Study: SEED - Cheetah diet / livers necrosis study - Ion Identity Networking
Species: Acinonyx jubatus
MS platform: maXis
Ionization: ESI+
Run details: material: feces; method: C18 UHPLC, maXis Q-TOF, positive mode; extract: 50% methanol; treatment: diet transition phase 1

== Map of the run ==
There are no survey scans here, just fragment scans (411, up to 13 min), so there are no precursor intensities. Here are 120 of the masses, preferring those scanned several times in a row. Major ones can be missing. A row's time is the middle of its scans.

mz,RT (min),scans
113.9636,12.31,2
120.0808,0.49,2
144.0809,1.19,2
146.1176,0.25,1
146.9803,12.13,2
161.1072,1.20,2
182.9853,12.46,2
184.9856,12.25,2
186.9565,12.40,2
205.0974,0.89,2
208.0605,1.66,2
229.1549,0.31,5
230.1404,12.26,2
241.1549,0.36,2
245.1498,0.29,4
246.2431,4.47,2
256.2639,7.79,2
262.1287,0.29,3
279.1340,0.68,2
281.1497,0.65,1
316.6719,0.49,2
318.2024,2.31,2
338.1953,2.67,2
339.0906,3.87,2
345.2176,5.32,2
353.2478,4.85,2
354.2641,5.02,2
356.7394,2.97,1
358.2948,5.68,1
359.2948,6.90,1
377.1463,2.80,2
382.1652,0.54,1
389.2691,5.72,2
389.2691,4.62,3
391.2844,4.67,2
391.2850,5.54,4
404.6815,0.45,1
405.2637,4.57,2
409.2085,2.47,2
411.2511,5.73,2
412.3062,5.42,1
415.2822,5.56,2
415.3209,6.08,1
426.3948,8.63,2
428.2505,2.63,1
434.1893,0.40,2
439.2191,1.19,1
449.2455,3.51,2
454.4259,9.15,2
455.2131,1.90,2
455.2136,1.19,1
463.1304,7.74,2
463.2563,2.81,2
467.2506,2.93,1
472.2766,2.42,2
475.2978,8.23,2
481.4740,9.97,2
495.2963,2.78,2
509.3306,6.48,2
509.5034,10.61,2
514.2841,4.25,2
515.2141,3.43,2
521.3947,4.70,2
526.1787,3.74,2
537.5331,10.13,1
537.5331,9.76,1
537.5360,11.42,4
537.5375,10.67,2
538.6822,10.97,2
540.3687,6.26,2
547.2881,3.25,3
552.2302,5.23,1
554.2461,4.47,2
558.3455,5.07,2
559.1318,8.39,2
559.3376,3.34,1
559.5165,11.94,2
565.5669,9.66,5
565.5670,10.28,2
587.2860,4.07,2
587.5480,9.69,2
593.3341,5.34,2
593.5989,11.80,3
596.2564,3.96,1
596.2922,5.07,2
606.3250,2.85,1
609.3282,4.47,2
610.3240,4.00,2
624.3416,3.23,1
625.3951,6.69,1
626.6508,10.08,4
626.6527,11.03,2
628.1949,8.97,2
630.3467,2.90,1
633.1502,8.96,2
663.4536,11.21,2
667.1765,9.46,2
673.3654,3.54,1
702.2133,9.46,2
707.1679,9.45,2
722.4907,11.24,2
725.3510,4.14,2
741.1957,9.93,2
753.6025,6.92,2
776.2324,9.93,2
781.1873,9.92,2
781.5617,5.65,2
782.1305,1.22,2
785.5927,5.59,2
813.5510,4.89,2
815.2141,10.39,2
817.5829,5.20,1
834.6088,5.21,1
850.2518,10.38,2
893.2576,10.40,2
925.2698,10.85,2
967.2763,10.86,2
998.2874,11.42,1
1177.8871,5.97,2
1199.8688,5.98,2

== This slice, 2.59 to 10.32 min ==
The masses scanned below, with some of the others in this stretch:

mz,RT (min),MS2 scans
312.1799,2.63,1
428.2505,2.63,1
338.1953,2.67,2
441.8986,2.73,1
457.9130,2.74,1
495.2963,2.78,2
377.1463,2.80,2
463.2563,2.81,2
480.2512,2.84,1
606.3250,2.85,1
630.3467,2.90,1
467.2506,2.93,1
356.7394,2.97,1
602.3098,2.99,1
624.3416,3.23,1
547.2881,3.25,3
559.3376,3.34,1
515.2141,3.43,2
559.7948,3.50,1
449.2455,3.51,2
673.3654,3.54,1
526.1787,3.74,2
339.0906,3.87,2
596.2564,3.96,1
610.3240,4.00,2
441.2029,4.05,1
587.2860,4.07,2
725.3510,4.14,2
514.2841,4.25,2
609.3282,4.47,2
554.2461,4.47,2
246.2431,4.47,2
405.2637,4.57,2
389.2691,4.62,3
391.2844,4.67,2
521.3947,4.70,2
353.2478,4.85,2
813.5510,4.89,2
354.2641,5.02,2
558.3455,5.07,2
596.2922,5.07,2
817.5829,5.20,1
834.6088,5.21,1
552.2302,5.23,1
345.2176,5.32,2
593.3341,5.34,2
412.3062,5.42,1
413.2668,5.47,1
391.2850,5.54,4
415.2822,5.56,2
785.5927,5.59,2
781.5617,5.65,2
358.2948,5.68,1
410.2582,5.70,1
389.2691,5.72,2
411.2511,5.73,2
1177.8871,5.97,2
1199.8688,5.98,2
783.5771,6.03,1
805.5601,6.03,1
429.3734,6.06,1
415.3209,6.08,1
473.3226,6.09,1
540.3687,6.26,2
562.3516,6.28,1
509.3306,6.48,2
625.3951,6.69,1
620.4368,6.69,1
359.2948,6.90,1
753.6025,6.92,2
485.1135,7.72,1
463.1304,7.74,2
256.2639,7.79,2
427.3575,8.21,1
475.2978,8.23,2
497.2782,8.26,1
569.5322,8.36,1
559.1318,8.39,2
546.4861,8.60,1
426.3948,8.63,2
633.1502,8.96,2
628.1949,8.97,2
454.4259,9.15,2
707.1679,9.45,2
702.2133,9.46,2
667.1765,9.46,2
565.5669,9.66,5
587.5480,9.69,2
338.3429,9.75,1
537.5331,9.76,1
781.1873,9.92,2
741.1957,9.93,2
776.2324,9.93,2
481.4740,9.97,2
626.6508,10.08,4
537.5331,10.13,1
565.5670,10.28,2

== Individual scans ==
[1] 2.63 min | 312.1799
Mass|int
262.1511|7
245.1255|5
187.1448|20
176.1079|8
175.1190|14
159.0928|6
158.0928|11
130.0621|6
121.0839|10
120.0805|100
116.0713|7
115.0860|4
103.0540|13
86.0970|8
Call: Formula candidates: C16H26NO5+, score 0.19. By mass alone: 120.0805 C8H10N+, 116.0713 C5H10NO2+, 103.0540 C8H7+, 86.0970 C5H12N+. Commonly read as 120.0805 (phenylalanine immonium), though other structures fit.

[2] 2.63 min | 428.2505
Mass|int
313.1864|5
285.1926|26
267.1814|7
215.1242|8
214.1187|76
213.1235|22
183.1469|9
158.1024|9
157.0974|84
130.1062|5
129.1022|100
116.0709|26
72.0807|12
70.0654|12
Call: Tentatively CC(C)C(NC(=O)CN)C(=O)NCC(=O)NC(C(=O)N1CCCC1C(=O)O)C(C)C or a related isomer (C19H33N5O6, [M+H]+). (p = 0.61). Class: Polypeptides.
Assigned peaks:
  70.0654: C4H8N+
  72.0807: C4H10N+
  116.0709: C5H10NO2+
  129.1022: C6H13N2O+
  157.0974: C7H13N2O2+
  213.1235: C10H17N2O3+
  214.1187: C9H16N3O3+
  285.1926: C13H25N4O3+
  313.1864: C14H25N4O4+

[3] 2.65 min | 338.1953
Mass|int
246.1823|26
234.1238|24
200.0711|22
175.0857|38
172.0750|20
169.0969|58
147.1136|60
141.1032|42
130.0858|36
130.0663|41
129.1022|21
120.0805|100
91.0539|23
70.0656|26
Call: By mass alone: 129.1022 C6H13N2O+, 120.0805 C8H10N+, 91.0539 C7H7+, 70.0656 C4H8N+. Commonly read as 120.0805 (phenylalanine immonium), 91.0539 (benzyl or tropylium), 70.0656 (proline immonium), though other structures fit.

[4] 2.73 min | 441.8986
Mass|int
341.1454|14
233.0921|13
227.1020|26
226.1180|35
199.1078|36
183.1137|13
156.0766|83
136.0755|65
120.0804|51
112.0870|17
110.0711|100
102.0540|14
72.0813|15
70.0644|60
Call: By mass alone: 156.0766 C6H10N3O2+, 120.0804 C8H10N+, 112.0870 C5H10N3+, 110.0711 C5H8N3+, 72.0813 C4H10N+. Commonly read as 120.0804 (phenylalanine immonium), 110.0711 (histidine immonium), though other structures fit.

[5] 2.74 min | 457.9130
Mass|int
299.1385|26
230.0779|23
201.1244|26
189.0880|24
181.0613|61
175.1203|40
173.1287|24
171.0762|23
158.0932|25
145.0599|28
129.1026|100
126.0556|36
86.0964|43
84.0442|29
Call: By mass alone: 173.1287 C8H17N2O2+, 171.0762 C7H11N2O3+, 129.1026 C6H13N2O+, 126.0556 C6H8NO2+, 86.0964 C5H12N+, 84.0442 C4H6NO+. Commonly read as 84.0442 (glutamate or glutamine fragment), though other structures fit.

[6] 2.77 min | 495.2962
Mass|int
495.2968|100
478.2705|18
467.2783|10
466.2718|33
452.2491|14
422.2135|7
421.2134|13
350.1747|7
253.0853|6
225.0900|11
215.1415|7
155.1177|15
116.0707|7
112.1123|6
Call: Likely formula C28H38N4O4 ([M+H]+, ion C28H39N4O4+). (p = 0.74). Class: Macrolactams.
Assigned peaks:
  112.1123: C7H14N+
  116.0707: C5H10NO2+
  155.1177: C8H15N2O+
  215.1415: C13H17N3+•
  225.0900: C13H11N3O+•
  253.0853: C16H13O3+
  350.1747: C22H24NO3+
  421.2134: C25H29N2O4+ loss of C3H10N2
  466.2718: C27H36N3O4+ loss of CH3N
  467.2783: C27H37N3O4+•
  478.2705: C28H36N3O4+ loss of NH3
  495.2968: C28H39N4O4+ (precursor)
Candidates for C28H38N4O4 [M+H]+, with the chance of each:
  O=C1CC2NCCCNCCCCN(CCCN1)C(=O)CCc1ccc(O)c(c1)Oc1ccc2cc1 (in silico), p=0.17
  something else, p=0.83

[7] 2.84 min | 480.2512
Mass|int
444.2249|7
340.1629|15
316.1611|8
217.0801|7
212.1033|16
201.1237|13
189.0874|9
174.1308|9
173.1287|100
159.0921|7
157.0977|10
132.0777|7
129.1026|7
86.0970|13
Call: By mass alone: 173.1287 C8H17N2O2+, 159.0921 C10H11N2+, 157.0977 C7H13N2O2+, 129.1026 C6H13N2O+, 86.0970 C5H12N+.

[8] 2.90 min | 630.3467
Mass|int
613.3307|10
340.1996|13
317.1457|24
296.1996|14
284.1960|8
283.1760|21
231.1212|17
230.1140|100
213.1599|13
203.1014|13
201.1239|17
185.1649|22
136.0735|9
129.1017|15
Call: Likely formula C27H47N7O10 ([M+H]+, ion C27H48N7O10+). (p = 0.87). Class: Polypeptides. This scan alone may not settle the call.
Assigned peaks:
  129.1017: C6H13N2O+
  185.1649: C10H21N2O+
  201.1239: C9H17N2O3+
  213.1599: C11H21N2O2+
  230.1140: C9H16N3O4+

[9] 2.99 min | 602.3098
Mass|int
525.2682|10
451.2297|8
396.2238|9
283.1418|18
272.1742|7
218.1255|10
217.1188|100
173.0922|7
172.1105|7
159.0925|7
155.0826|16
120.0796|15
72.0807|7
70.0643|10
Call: Best ion formula, uncertain: C28H48N3O9S+. This spectrum alone may not be enough to confirm it. (p = 0.62).
Assigned peaks:
  70.0643: C4H8N+
  72.0807: C4H10N+
  155.0826: C7H11N2O2+
  159.0925: C10H11N2+
  173.0922: C7H13N2O3+
  217.1188: C9H17N2O4+
  283.1418: C14H21NO5+•
  396.2238: C17H34NO9+

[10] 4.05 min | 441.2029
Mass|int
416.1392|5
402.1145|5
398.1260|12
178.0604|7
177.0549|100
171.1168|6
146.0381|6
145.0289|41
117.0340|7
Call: Likely Diferuloyl putrescine, COc1cc(C=CC(=O)NCCCCNC(=O)C=Cc2ccc(O)c(OC)c2)ccc1O (C24H28N2O6, [M+H]+). (p = 0.82). Class: Cinnamic acids and derivatives.
Assigned peaks:
  117.0340: C8H5O+
  145.0289: C9H5O2+
  171.1168: C13H15+
  177.0549: C10H9O3+ feruloyl acylium
Candidates for C24H28N2O6 [M+H]+, with the chance of each:
  Diferuloyl putrescine, COc1cc(C=CC(=O)NCCCCNC(=O)C=Cc2ccc(O)c(OC)c2)ccc1O, p=0.82
  something else, p=0.18

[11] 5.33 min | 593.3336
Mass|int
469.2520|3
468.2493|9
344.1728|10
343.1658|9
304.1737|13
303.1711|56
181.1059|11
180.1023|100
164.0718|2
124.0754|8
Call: Tentatively Urobilinogen, CCC1=C(C)C(Cc2[nH]c(Cc3[nH]c(CC4NC(=O)C(C)=C4CC)c(C)c3CCC(=O)O)c(CCC(=O)O)c2C)NC1=O (C33H44N4O6, [M+H]+). (p = 0.69). Class: Tetrapyrroles and derivatives.
Assigned peaks:
  124.0754: C7H10NO+
  180.1023: C10H14NO2+
  303.1711: C17H23N2O3+
  343.1658: C19H23N2O4+
  468.2493: C26H34N3O5+
Candidates for C33H44N4O6 [M+H]+, with the chance of each:
  Urobilinogen, CCC1=C(C)C(Cc2[nH]c(Cc3[nH]c(CC4NC(=O)C(C)=C4CC)c(C)c3CCC(=O)O)c(CCC(=O)O)c2C)NC1=O, p=0.69
  CCC1=C(C)C(Cc2[nH]c(Cc3[nH]c(CC4NC(=O)C(CC)=C4C)c(C)c3CCC(=O)O)c(CCC(=O)O)c2C)NC1=O, p=0.06
  something else, p=0.25

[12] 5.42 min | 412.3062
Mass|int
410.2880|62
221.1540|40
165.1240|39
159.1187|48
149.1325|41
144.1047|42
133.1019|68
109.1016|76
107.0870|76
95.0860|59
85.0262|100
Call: Best ion formula, uncertain: C23H42NO5+.

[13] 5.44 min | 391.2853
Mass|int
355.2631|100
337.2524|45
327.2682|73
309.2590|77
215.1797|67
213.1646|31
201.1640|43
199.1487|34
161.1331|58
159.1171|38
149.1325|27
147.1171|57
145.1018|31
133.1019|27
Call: [M+H]+ of 12-Ketolithocholic acid (C24H38O4); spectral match. CC(CCC(=O)O)C1CCC2C3CCC4CC(O)CCC4(C)C3CC(=O)C12C. (Lipids and lipid-like molecules > Steroids and steroid derivatives).
Assigned peaks:
  133.1019: C10H13+
  145.1018: C11H13+
  147.1171: C11H15+
  149.1325: C11H17+
  159.1171: C12H15+
  161.1331: C12H17+
  199.1487: C15H19+
  201.1640: C15H21+
  213.1646: C16H21+
  215.1797: C16H23+
  309.2590: C23H33+
  327.2682: C23H35O+ loss of CH2O2 + H2O
  337.2524: C24H33O+ loss of 3 H2O
  355.2631: C24H35O2+ loss of 2 H2O

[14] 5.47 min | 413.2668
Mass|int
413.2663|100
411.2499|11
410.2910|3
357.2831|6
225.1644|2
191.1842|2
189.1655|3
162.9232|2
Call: Elutes with scan 13, and together they fit one molecule, C24H38O4, as [M+H]+ there and [M+Na]+ here. That would make the ion C24H38NaO4+.

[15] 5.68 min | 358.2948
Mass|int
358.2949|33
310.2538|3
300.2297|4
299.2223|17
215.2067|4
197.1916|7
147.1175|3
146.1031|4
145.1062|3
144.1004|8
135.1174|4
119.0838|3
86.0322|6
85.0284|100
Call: Ion formula C20H40NO4+; adduct and structure open. (p = 0.93). Class: Fatty Acyls. This scan alone may not settle the call.
Assigned peaks:
  85.0284: C4H5O2+
  299.2223: C17H31O4+ loss of C3H9N
  358.2949: C20H40NO4+ (precursor)

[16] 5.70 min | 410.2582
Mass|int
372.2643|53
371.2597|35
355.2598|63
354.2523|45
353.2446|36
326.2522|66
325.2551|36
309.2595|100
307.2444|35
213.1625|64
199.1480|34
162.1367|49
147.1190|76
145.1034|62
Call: Not annotated.

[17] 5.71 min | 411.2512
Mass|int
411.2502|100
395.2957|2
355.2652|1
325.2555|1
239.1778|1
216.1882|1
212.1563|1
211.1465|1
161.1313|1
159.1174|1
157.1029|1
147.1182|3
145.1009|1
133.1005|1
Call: Best ion formula, uncertain: C24H36NaO4+.

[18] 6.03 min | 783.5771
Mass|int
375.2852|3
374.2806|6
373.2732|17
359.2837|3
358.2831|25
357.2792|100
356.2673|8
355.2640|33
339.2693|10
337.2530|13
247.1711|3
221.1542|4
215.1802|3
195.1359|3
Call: Tentatively CC(CCC(=O)O)C1CCC2C3C(O)CC4CC(OC(=O)CCC(C)C5CCC6C7C(O)CC8CC(O)CCC8(C)C7CC(O)C56C)CCC4(C)C3CCC12C or a related isomer (C48H78O8, [M+H]+). (p = 0.52).
Assigned peaks:
  337.2530: C24H33O+
  339.2693: C24H35O+
  355.2640: C24H35O2+
  357.2792: C24H37O2+
  373.2732: C24H37O3+
Candidates for C48H78O8 [M+H]+, with the chance of each:
  CC(CCC(=O)O)C1CCC2C3C(O)CC4CC(OC(=O)CCC(C)C5CCC6C7C(O)CC8CC(O)CCC8(C)C7CC(O)C56C)CCC4(C)C3CCC12C, p=0.38
  CC(CCC(=O)OC1CCC2(C)C(C1)CC(O)C1C2CC(O)C2(C)C(C(C)CCC(=O)O)CCC12)C1CCC2C3CCC4CC(O)CCC4(C)C3CC(O)C12C, p=0.10
  CC(CCC(=O)OC1CCC2(C)C(C1)CC(O)C1C2CC(O)C2(C)C(C(C)CCC(=O)O)CCC12)C1CCC2C3C(O)CC4CC(O)CCC4(C)C3CCC12C, p=0.07
  something else, p=0.45

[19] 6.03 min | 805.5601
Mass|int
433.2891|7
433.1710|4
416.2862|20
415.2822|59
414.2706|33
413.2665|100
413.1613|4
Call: Comes out with scan 18, and the two masses fit one molecule, C48H78O8, as [M+H]+ there and [M+Na]+ here. Tentatively CC(CCC(=O)O)C1CCC2C3C(O)CC4CC(OC(=O)CCC(C)C5CCC6C7C(O)CC8CC(O)CCC8(C)C7CC(O)C56C)CCC4(C)C3CCC12C or a related isomer (C48H78O8, [M+Na]+). Another ion of the same compound would help confirm this. (p = 0.51).
Assigned peaks:
  413.2665: C24H38NaO4+
  415.2822: C24H40NaO4+
  433.2891: C33H37+

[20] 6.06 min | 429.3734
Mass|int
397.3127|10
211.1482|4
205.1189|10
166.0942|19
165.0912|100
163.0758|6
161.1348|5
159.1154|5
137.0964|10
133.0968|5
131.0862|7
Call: Likely formula C29H48O2 ([M+H]+, ion C29H49O2+). (p = 0.83). Class: Prenol lipids.
Assigned peaks:
  131.0862: C10H11+
  137.0964: C9H13O+
  163.0758: C10H11O2+
  165.0912: C10H13O2+
  211.1482: C16H19+
Candidates for C29H48O2 [M+H]+, with the chance of each:
  Cc1c(C)c2c(c(C)c1O)CCC(C)(C=CCC(C)CCCC(C)CCCC(C)C)O2, p=0.19
  Cc1c(C)c2c(c(C)c1O)CCC(C)(CCCC(C)CCCC(C)CCC1CC1C)O2, p=0.05
  C=C(C)C(CCC(C)CCCC(C)C)CCC1(C)CCc2c(C)c(O)c(C)c(C)c2O1, p=0.04
  CCCCCCCCCCCCCC=CCC1(C)CCc2c(C)c(O)c(C)c(C)c2O1, p=0.03
  something else, p=0.69

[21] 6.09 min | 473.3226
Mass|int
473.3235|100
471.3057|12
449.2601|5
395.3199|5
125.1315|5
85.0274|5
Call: Best ion formula, uncertain: C27H46NaO5+. This scan alone may not settle the call.

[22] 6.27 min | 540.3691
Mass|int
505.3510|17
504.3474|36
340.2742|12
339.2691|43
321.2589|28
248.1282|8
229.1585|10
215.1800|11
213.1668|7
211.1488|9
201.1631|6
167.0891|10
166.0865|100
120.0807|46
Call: Likely Phe-DCA, CC(CCC(=O)NC(Cc1ccccc1)C(=O)O)C1CCC2C3CCC4CC(O)CCC4(C)C3CC(O)C12C (C33H49NO5, [M+H]+). (p = 0.73). Class: Steroids and steroid derivatives.
Assigned peaks:
  120.0807: C8H10N+ phenylalanine immonium
  166.0865: C9H12NO2+ from *NC(Cc1ccccc1)C(=O)O
  201.1631: C15H21+
  211.1488: C16H19+
  215.1800: C16H23+
  229.1585: C16H21O+
  248.1282: C14H18NO3+ from *C(C)CCC(=O)NC(Cc1ccccc1)C(=O)O
  321.2589: C24H33+
  339.2691: C24H35O+
  504.3474: C33H46NO3+ loss of 2 H2O
Candidates for C33H49NO5 [M+H]+, with the chance of each:
  Phe-DCA, CC(CCC(=O)NC(Cc1ccccc1)C(=O)O)C1CCC2C3CCC4CC(O)CCC4(C)C3CC(O)C12C, p=0.73
  Phenylalanine conjugated chenodeoxycholic acid, CC(CCC(=O)NC(Cc1ccccc1)C(=O)O)C1CCC2C3C(O)CC4CC(O)CCC4(C)C3CCC12C, p=0.04
  something else, p=0.23

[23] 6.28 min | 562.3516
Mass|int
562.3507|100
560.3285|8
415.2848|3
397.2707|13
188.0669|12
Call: Elutes with scan 22, and together they fit one molecule, C33H49NO5, as [M+H]+ there and [M+Na]+ here. That would make the ion C33H49NNaO5+.

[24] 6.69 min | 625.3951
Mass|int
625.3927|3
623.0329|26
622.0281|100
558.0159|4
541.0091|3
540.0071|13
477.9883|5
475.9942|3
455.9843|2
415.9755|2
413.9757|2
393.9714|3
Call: Best ion formula, uncertain: C34H57O10+. This spectrum alone may not be enough to confirm it. Some main peaks are unassigned, so the spectrum may be mixed.

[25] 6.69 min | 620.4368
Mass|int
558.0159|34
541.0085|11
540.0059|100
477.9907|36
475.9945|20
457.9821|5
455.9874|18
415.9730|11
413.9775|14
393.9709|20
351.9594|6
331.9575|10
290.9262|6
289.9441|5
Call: Best ion formula, uncertain: C32H62NO10+. This spectrum alone may not be enough to confirm it. Some main peaks are unassigned, so the spectrum may be mixed.

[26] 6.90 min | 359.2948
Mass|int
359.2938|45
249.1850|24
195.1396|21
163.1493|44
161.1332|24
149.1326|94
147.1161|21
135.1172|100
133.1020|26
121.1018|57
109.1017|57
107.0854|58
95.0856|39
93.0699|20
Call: Tentatively Lithocholic acid, CC(CCC(=O)O)C1CCC2C3CCC4CC(O)CCC4(C)C3CCC12C (C24H40O3, [M+H-H2O]+). (p = 0.59). Class: Steroids and steroid derivatives.
Assigned peaks:
  93.0699: C7H9+
  95.0856: C7H11+
  107.0854: C8H11+
  109.1017: C8H13+
  121.1018: C9H13+
  133.1020: C10H13+
  135.1172: C10H15+
  147.1161: C11H15+
  149.1326: C11H17+
  161.1332: C12H17+
  249.1850: C16H25O2+
  359.2938: C24H39O2+ (precursor)
Candidates for C24H40O3 [M+H-H2O]+, with the chance of each:
  Lithocholic acid, CC(CCC(=O)O)C1CCC2C3CCC4CC(O)CCC4(C)C3CCC12C, p=0.59
  CC(CCC(=O)O)C1CCC2C3CCC4CCCC(O)C4(C)C3CCC12C, p=0.04
  7alpha-Hydroxy-5beta-cholan-24-oic Acid, CC(CCC(=O)O)C1CCC2C3C(O)CC4CCCCC4(C)C3CCC12C, p=0.03
  something else, p=0.34

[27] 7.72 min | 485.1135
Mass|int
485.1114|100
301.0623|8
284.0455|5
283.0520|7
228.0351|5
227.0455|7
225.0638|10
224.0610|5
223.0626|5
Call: Likely siloxane background ion. This scan alone may not settle the call. (p = 0.93)

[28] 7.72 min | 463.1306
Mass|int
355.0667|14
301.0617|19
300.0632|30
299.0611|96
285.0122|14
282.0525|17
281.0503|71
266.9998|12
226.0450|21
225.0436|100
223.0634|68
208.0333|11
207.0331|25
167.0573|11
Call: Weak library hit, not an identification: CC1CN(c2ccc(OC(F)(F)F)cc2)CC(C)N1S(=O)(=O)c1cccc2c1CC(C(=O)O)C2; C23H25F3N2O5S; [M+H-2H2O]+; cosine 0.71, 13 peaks.

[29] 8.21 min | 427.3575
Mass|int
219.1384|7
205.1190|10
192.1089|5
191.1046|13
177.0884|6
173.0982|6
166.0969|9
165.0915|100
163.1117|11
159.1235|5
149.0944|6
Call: Ion formula C29H47O2+; adduct and structure open. (p = 0.98). Class: Prenol lipids. This scan alone may not settle the call.
Assigned peaks:
  163.1117: C11H15O+
  165.0915: C10H13O2+
  219.1384: C14H19O2+
Candidates for C29H46O2 [M+H]+, with the chance of each:
  CC(C)=CCCC(C)=CCCC(C)CCCC1(C)CCc2c(C)c(O)c(C)c(C)c2O1, p=0.42
  CC(C)=CCCC(C)=CCCC(C)=CCCC(C)CCc1c(C)c(O)c(C)c(C)c1O, p=0.06
  something else, p=0.52

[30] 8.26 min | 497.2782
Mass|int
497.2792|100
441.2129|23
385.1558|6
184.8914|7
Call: Best ion formula, uncertain: C28H43NaO4P+. Another ion of the same compound would help confirm this.

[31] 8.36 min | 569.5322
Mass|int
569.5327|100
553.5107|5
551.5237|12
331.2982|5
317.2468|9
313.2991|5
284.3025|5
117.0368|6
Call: Likely inorganic or metal-containing ion. This scan alone may not settle the call. (p = 0.78)

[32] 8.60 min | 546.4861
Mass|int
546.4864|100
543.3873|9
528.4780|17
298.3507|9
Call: Ion formula C35H64NO3+; adduct and structure open. This scan alone may not settle the call.

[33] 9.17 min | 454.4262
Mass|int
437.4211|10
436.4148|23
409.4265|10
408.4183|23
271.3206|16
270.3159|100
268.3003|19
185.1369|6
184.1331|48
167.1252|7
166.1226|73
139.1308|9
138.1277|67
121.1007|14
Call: Tentatively 10-(octadecylamino)-10-oxodecanoic acid, CCCCCCCCCCCCCCCCCCNC(=O)CCCCCCCCC(=O)O or a related isomer (C28H55NO3, [M+H]+). (p = 0.69). Class: Fatty Acyls.
Assigned peaks:
  121.1007: C9H13+
  138.1277: C9H16N+
  166.1226: C10H16NO+
  184.1331: C10H18NO2+
  268.3003: C18H38N+
  270.3159: C18H40N+
  436.4148: C28H54NO2+ loss of H2O

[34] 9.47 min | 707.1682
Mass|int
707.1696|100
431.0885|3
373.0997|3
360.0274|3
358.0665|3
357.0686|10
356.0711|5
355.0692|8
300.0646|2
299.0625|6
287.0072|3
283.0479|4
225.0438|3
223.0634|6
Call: Likely siloxane background ion. This scan alone may not settle the call. (p = 0.93)

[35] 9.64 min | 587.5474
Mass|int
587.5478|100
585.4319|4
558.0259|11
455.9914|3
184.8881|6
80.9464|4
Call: Ion formula C36H72N2NaO2+; adduct and structure open. Another ion of the same compound would help confirm this.

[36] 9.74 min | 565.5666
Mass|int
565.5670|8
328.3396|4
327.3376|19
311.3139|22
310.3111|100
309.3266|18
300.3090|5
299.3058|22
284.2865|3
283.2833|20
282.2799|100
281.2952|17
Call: [M+H]+ of C36H72N2O2; probably N-[2-(hexadecanoylamino)ethyl]octadecanamide, CCCCCCCCCCCCCCCCCC(=O)NCCNC(=O)CCCCCCCCCCCCCCC or a near isomer. (p = 0.73). Class: Fatty Acyls.
Assigned peaks:
  281.2952: C18H37N2+
  282.2799: C18H36NO+
  299.3058: C18H39N2O+
  309.3266: C20H41N2+
  310.3111: C20H40NO+
  327.3376: C20H43N2O+
  565.5670: C36H73N2O2+ (precursor)

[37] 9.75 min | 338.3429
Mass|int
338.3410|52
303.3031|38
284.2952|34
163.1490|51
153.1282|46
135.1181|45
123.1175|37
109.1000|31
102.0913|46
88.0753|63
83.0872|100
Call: Ion formula C22H44NO+; adduct and structure open. This scan alone may not settle the call. (p = 0.97).
Assigned peaks:
  88.0753: C4H10NO+
  102.0913: C5H12NO+
  123.1175: C9H15+
  153.1282: C10H17O+
  163.1490: C12H19+
  284.2952: C18H38NO+ loss of C4H6
  338.3410: C22H44NO+ (precursor)

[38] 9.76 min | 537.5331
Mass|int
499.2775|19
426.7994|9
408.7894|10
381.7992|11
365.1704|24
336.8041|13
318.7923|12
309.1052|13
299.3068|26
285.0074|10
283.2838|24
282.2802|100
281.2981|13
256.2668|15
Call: Tentatively N-[2-(hexadecanoylamino)ethyl]hexadecanamide, CCCCCCCCCCCCCCCC(=O)NCCNC(=O)CCCCCCCCCCCCCCC or a related isomer (C34H68N2O2, [M+H]+). Some main peaks are unassigned, so the spectrum may be mixed.

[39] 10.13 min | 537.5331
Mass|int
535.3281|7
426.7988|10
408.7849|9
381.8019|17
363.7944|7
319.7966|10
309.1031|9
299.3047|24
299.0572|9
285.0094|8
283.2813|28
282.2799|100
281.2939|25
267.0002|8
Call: Tentatively N-[2-(hexadecanoylamino)ethyl]hexadecanamide, CCCCCCCCCCCCCCCC(=O)NCCNC(=O)CCCCCCCCCCCCCCC or a related isomer (C34H68N2O2, [M+H]+).

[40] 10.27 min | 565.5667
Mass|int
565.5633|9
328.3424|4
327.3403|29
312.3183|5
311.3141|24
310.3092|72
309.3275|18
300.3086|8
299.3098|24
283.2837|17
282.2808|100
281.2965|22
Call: Ion formula C36H73N2O2+; adduct and structure open.

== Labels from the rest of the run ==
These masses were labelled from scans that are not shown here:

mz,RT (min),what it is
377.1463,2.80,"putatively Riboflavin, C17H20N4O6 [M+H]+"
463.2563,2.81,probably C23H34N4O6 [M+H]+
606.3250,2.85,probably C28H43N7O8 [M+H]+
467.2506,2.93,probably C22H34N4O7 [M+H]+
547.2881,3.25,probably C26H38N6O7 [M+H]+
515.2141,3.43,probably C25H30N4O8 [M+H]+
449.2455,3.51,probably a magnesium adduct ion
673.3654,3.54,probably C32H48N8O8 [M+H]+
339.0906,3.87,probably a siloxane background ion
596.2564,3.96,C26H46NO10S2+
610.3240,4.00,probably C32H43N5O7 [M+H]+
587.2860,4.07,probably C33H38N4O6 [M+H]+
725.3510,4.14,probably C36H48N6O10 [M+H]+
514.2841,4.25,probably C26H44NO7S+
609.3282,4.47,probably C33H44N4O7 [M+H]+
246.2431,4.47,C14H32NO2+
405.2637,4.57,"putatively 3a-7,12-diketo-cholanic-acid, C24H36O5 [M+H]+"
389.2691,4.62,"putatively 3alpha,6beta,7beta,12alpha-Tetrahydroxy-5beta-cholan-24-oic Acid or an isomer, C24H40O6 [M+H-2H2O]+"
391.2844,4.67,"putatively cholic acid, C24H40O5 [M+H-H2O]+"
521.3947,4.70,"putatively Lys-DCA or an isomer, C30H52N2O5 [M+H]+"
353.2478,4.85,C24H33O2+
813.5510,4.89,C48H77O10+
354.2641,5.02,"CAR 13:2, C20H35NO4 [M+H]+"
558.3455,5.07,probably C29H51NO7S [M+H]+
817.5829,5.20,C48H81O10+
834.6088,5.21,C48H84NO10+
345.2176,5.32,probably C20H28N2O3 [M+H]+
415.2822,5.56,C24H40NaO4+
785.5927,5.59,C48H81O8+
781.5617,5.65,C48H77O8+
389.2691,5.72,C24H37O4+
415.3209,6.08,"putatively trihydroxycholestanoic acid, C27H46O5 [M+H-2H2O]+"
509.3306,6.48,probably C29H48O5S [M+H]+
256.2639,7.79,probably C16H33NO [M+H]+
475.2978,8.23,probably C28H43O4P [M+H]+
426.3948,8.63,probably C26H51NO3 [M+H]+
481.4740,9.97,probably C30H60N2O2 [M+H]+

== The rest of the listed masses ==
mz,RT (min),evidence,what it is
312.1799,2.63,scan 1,unknown
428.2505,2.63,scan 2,"tentatively CC(C)C(NC(=O)CN)C(=O)NCC(=O)NC(C(=O)N1CCCC1C(=O)O)C(C)C or an isomer, C19H33N5O6 [M+H]+"
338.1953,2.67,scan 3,unknown
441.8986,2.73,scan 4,unknown
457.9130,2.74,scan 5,unknown
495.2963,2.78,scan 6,probably C28H38N4O4 [M+H]+
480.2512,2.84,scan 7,unknown
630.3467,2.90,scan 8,probably C27H47N7O10 [M+H]+
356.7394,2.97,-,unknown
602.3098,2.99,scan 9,tentatively C28H48N3O9S+
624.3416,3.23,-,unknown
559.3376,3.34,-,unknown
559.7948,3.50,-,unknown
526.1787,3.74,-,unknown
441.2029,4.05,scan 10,"likely Diferuloyl putrescine, C24H28N2O6 [M+H]+"
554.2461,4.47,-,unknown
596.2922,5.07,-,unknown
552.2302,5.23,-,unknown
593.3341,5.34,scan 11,"tentatively Urobilinogen, C33H44N4O6 [M+H]+"
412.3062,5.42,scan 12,tentatively C23H42NO5+
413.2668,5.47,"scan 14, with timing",probably [M+Na]+ of the molecule that gives 391.2850 (putatively 12-Ketolithocholic acid)
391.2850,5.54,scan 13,"putatively 12-Ketolithocholic acid, C24H38O4 [M+H]+"
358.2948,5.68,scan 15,probably C20H40NO4+
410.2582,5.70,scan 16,unknown
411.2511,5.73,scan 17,tentatively C24H36NaO4+
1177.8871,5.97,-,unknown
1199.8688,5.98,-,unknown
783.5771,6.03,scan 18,"tentatively CC(CCC(=O)O)C1CCC2C3C(O)CC4CC(OC(=O)CCC(C)C5CCC6C7C(O)CC8CC(O)CCC8(C)C7CC(O)C56C)CCC4(C)C3CCC12C or an isomer, C48H78O8 [M+H]+"
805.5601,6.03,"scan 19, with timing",probably [M+Na]+ of the molecule that gives 783.5771 (C48H78O8)
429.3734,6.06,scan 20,probably C29H48O2 [M+H]+
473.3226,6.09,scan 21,tentatively C27H46NaO5+
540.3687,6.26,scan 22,"likely Phe-DCA, C33H49NO5 [M+H]+"
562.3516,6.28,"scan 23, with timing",probably [M+Na]+ of the molecule that gives 540.3687 (likely Phe-DCA)
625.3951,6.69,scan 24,tentatively C34H57O10+ (the spectrum may be mixed)
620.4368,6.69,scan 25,tentatively C32H62NO10+ (the spectrum may be mixed)
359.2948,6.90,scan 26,"tentatively Lithocholic acid, C24H40O3 [M+H-H2O]+"
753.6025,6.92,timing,probably [2M+H]+ of the molecule that gives 359.2948 (tentatively Lithocholic acid)
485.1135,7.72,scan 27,probably a siloxane background ion
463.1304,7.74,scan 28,unknown
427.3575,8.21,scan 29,probably C29H47O2+
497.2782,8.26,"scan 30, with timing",probably [M+Na]+ of the molecule that gives 475.2978 (C28H43O4P)
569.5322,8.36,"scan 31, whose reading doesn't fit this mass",unknown
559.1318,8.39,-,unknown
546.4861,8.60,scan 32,probably C35H64NO3+
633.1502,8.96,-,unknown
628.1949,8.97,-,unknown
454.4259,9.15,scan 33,"tentatively 10-(octadecylamino)-10-oxodecanoic acid or an isomer, C28H55NO3 [M+H]+, usually a lab contaminant"
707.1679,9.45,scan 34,probably a siloxane background ion
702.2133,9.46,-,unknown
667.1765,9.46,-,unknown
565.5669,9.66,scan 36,"likely N-[2-(hexadecanoylamino)ethyl]octadecanamide or an isomer, C36H72N2O2 [M+H]+, usually a lab contaminant"
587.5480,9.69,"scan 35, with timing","probably [M+Na]+ of the molecule that gives 565.5669 (likely N-[2-(hexadecanoylamino)ethyl]octadecanamide or an isomer), usually a lab contaminant"
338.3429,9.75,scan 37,probably C22H44NO+
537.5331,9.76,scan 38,"tentatively N-[2-(hexadecanoylamino)ethyl]hexadecanamide or an isomer, C34H68N2O2 [M+H]+ (the spectrum may be mixed), usually a lab contaminant"
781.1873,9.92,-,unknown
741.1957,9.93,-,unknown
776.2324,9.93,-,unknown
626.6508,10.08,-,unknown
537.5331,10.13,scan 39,"tentatively N-[2-(hexadecanoylamino)ethyl]hexadecanamide or an isomer, C34H68N2O2 [M+H]+, usually a lab contaminant"
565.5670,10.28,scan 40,probably C36H73N2O2+

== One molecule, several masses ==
- At 5.54 min, 2 masses probably come from one molecule, putatively 12-Ketolithocholic acid (C24H38O4): 391.2850 [M+H]+ and 413.2668 [M+Na]+.
- At 6.03 min, 2 masses probably come from one molecule, tentatively CC(CCC(=O)O)C1CCC2C3C(O)CC4CC(OC(=O)CCC(C)C5CCC6C7C(O)CC8CC(O)CCC8(C)C7CC(O)C56C)CCC4(C)C3CCC12C or an isomer (C48H78O8): 783.5771 [M+H]+ and 805.5601 [M+Na]+.
- At 6.26 min, 2 masses probably come from one molecule, likely Phe-DCA (C33H49NO5): 540.3687 [M+H]+ and 562.3516 [M+Na]+.
- At 6.90 min, 2 masses probably come from one molecule, tentatively Lithocholic acid (C24H40O3): 359.2948 [M+H-H2O]+ and 753.6025 [2M+H]+.
- At 8.23 min, 2 masses probably come from one molecule, C28H43O4P: 475.2978 [M+H]+ and 497.2782 [M+Na]+.
- At 9.66 min, 2 masses probably come from one molecule, likely N-[2-(hexadecanoylamino)ethyl]octadecanamide or an isomer (C36H72N2O2), usually a lab contaminant: 565.5669 [M+H]+ and 587.5480 [M+Na]+.